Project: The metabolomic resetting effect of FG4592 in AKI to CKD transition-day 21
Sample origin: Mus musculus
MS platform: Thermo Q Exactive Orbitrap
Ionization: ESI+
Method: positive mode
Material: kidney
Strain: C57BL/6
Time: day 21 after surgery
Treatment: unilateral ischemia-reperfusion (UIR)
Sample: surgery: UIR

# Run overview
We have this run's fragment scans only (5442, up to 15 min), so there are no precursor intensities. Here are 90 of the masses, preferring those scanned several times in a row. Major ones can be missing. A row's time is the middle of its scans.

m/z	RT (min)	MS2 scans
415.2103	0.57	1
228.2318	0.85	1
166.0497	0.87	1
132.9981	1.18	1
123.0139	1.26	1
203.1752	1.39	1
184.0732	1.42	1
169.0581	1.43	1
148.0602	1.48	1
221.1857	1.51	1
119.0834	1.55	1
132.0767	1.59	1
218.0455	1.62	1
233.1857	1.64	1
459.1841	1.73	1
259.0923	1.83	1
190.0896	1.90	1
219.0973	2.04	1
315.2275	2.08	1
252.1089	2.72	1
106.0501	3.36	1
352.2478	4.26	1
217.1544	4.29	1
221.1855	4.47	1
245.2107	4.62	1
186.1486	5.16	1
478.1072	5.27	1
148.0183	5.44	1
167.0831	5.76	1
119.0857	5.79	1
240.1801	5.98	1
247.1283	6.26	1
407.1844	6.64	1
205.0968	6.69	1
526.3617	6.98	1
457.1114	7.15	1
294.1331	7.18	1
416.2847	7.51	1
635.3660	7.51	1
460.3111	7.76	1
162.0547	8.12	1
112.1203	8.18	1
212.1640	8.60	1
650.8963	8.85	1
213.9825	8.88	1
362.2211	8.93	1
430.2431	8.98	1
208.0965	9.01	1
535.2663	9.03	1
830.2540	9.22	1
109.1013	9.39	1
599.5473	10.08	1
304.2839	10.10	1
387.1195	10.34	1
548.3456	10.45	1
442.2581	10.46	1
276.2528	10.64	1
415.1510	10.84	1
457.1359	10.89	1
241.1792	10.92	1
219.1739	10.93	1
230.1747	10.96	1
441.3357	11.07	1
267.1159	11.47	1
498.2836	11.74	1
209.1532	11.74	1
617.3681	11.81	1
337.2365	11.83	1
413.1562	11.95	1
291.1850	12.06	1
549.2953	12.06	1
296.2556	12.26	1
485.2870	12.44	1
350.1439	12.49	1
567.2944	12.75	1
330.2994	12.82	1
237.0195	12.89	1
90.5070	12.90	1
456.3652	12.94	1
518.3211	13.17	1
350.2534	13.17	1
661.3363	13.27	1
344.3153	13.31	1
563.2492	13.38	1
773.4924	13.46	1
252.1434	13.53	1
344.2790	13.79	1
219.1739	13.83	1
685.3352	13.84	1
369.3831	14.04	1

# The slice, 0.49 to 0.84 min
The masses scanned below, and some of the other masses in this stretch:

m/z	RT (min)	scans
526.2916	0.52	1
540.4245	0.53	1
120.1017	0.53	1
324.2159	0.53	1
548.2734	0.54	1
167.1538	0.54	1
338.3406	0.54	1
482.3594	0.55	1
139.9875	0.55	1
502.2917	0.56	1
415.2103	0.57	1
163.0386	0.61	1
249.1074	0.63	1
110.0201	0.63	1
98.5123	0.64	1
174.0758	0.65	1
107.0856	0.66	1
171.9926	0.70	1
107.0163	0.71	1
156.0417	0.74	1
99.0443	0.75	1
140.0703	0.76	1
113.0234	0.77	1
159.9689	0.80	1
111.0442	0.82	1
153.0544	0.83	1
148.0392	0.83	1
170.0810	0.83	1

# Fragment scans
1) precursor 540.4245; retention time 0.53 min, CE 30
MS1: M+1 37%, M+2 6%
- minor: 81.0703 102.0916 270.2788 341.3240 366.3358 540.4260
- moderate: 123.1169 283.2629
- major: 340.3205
Ion C31H58NO6+, likely [M+H]+ of C31H57NO6; structure open.

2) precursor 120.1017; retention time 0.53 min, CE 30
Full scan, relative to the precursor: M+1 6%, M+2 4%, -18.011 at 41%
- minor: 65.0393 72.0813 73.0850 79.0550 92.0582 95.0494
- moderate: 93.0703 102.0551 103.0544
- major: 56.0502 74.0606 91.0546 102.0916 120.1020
Ion formula probably C5H14NO2+. The call may need more than this one scan.
Chance of each structure for C5H13NO2 [M+H]+:
2-(ethylamino)propane-1,1-diol, CCNC(C)C(O)O 25%
not listed 75%
Peaks:
m/z 56.0502 C3H6N+
m/z 72.0813 C4H10N+ (CH4O2 lost)
m/z 74.0606 C3H8NO+ (C2H6O lost)
m/z 102.0916 C5H12NO+ (H2O lost)
m/z 120.1020 C5H14NO2+ (precursor)

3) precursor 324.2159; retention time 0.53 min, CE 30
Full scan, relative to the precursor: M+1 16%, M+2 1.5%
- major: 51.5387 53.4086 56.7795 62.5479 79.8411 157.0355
The ion is C18H30NO4+. A better scan would help confirm this. Some main peaks are unassigned, so the spectrum may be mixed.

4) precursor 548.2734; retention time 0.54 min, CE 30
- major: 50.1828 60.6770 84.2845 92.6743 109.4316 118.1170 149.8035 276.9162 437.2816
The ion is C27H44NNaO7P+. This ion alone may not settle the call. Some main peaks are unassigned, so the spectrum may be mixed.

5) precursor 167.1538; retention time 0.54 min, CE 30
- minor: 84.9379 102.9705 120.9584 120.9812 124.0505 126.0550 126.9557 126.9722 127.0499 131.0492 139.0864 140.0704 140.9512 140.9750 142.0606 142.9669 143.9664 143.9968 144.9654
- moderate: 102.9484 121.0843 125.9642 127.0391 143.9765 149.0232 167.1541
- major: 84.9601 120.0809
Unknown.

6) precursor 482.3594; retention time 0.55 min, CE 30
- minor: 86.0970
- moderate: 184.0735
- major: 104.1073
Likely the lipid LPC O-16:0 (C24H52NO6P, [M+H]+).
Peaks:
m/z 86.0970 C5H12N+
m/z 104.1073 C5H14NO+
m/z 184.0735 C5H15NO4P+

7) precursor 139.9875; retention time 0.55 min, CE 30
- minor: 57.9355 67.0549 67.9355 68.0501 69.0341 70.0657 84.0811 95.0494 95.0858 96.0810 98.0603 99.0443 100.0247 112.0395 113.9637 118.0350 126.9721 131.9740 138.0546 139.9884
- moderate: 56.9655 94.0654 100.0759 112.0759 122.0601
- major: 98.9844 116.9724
Not annotated.

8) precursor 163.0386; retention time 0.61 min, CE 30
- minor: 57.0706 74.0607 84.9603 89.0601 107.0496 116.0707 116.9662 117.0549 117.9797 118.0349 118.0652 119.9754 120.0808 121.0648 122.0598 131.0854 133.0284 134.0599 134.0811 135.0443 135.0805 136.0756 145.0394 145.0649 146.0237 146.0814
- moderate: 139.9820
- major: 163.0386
Small ions: 116.0707 C5H10NO2+, 107.0496 C7H7O+, 89.0601 C4H9O2+, 74.0607 C3H8NO+. Possible markers: 89.0601 (polyethylene glycol unit). The spectrum may be mixed.

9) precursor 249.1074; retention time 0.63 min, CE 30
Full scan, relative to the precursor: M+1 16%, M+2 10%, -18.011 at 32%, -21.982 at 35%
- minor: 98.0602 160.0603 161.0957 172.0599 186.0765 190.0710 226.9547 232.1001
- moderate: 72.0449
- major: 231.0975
Ion C9H17N2O6+, likely [M+H]+ of C9H16N2O6; structure open.
Peaks:
m/z 72.0449 C3H6NO+ (C6H11NO5 lost)
m/z 98.0602 C5H8NO+ (C4H9NO5 lost)
m/z 160.0603 C6H10NO4+ (C3H7NO2 lost)
m/z 172.0599 C7H10NO4+ (C2H7NO2 lost)
m/z 186.0765 C8H12NO4+ (CH5NO2 lost)
m/z 190.0710 C7H12NO5+ (C2H5NO lost)
m/z 231.0975 C9H15N2O5+ (H2O lost)

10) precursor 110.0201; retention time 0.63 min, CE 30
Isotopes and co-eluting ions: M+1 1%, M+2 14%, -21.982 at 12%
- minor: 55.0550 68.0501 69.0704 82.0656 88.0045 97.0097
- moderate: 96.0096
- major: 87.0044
Unknown.

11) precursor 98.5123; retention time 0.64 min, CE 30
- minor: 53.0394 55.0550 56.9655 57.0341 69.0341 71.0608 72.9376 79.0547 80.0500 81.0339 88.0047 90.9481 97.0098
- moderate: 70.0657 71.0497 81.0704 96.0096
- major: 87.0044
No annotation. The spectrum may be mixed.

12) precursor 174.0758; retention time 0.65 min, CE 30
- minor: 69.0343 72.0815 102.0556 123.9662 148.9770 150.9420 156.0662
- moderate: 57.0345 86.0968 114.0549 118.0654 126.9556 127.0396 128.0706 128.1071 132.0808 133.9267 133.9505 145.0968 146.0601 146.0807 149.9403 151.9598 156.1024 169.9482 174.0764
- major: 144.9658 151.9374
Ion C7H12NO4+, likely [M+H]+ of C7H11NO4; structure open. The spectrum may be mixed.

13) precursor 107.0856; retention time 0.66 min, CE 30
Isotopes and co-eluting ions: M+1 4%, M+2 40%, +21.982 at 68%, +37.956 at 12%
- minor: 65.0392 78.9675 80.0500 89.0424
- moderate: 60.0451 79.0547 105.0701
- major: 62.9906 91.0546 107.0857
The ion is C8H11+.

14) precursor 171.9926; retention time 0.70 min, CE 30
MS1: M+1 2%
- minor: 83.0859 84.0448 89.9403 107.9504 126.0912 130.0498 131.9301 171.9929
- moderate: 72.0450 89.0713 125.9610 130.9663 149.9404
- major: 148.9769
Likely inorganic or metal-containing ion.

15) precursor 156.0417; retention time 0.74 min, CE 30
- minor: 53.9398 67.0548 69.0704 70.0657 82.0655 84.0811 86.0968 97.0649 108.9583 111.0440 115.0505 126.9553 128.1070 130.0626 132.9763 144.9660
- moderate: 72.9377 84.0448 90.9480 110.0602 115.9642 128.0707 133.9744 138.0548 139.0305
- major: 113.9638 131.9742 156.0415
Ion formula probably C8H7NNaO+. This ion alone may not settle the call. Some main peaks are unassigned, so the spectrum may be mixed. The spectrum may be mixed.

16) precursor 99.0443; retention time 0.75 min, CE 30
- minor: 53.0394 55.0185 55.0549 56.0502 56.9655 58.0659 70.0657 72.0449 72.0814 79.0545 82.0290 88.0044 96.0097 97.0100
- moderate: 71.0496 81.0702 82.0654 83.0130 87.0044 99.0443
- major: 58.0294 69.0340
Mass differences fit CH2O to 69.0340. Small ions: 83.0130 C4H3O2+, 71.0496 C4H7O+, 69.0340 C4H5O+, 58.0294 C2H4NO+. The spectrum may be mixed.

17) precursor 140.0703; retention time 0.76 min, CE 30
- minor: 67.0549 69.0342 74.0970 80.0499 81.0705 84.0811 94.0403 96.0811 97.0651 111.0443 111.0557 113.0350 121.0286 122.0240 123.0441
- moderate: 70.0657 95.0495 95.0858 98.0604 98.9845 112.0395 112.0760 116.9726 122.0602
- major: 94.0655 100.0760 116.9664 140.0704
The ion is C7H10NO2+. The spectrum may be mixed.
Peaks:
m/z 67.0549 C5H7+ (C2H3NO2 lost)
m/z 69.0342 C4H5O+ (C3H5NO lost)
m/z 70.0657 C4H8N+ (C3H2O2 lost)
m/z 80.0499 C5H6N+ (C2H4O2 lost)
m/z 81.0705 C6H9+ (CHNO2 lost)
m/z 84.0811 C5H10N+ (C2O2 lost)
m/z 94.0655 C6H8N+ (CH2O2 lost)
m/z 95.0495 C6H7O+ (CH3NO lost)
m/z 96.0811 C6H10N+ (CO2 lost)
m/z 97.0651 C6H9O+ (HNCO lost)
m/z 98.0604 C5H8NO+ (C2H2O lost)
m/z 111.0443 C6H7O2+ (CH3N lost)
m/z 112.0395 C5H6NO2+ (C2H4 lost)
m/z 112.0760 C6H10NO+ (CO lost)
m/z 122.0602 C7H8NO+ (H2O lost)
m/z 123.0441 C7H7O2+ (NH3 lost)
m/z 140.0704 C7H10NO2+ (precursor)

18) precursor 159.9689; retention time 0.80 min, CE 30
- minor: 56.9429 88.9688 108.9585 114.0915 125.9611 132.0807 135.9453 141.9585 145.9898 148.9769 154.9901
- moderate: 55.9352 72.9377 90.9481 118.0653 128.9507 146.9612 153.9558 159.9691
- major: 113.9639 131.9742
Likely inorganic or metal-containing ion. The spectrum may be mixed.

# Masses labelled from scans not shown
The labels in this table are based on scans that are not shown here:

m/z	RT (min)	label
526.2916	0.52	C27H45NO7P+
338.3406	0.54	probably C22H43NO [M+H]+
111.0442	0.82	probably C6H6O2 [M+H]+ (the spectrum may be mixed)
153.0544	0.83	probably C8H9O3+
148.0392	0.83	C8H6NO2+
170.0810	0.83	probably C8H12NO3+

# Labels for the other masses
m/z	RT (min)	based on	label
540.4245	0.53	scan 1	probably C31H57NO6 [M+H]+
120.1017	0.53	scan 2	tentatively C5H14NO2+
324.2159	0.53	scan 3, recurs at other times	probably C18H30NO4+ (the spectrum may be mixed) (perhaps background, or a peak's tail)
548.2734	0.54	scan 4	probably C27H44NNaO7P+ (the spectrum may be mixed)
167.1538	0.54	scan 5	no label
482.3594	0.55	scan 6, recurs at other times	likely LPC O-16:0, C24H52NO6P [M+H]+ (perhaps background, or a peak's tail)
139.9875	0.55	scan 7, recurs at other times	no label (perhaps background, or a peak's tail)
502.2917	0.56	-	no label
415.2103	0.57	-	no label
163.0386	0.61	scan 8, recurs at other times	no label (perhaps background, or a peak's tail)
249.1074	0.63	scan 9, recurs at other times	probably C9H16N2O6 [M+H]+ (perhaps background, or a peak's tail)
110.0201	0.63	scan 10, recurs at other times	no label (perhaps background, or a peak's tail)
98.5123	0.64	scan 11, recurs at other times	no label (perhaps background, or a peak's tail)
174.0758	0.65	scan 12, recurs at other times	probably C7H11NO4 [M+H]+ (the spectrum may be mixed) (perhaps background, or a peak's tail)
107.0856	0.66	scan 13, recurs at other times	probably C8H11+ (perhaps background, or a peak's tail)
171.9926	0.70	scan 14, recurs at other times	probably an inorganic or metal-containing ion (perhaps background, or a peak's tail)
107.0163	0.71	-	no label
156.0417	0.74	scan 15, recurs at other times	tentatively C8H7NNaO+ (the spectrum may be mixed) (perhaps background, or a peak's tail)
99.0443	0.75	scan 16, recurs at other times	no label (perhaps background, or a peak's tail)
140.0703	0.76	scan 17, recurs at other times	C7H10NO2+ (the spectrum may be mixed) (perhaps background, or a peak's tail)
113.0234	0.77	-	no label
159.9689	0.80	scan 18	probably an inorganic or metal-containing ion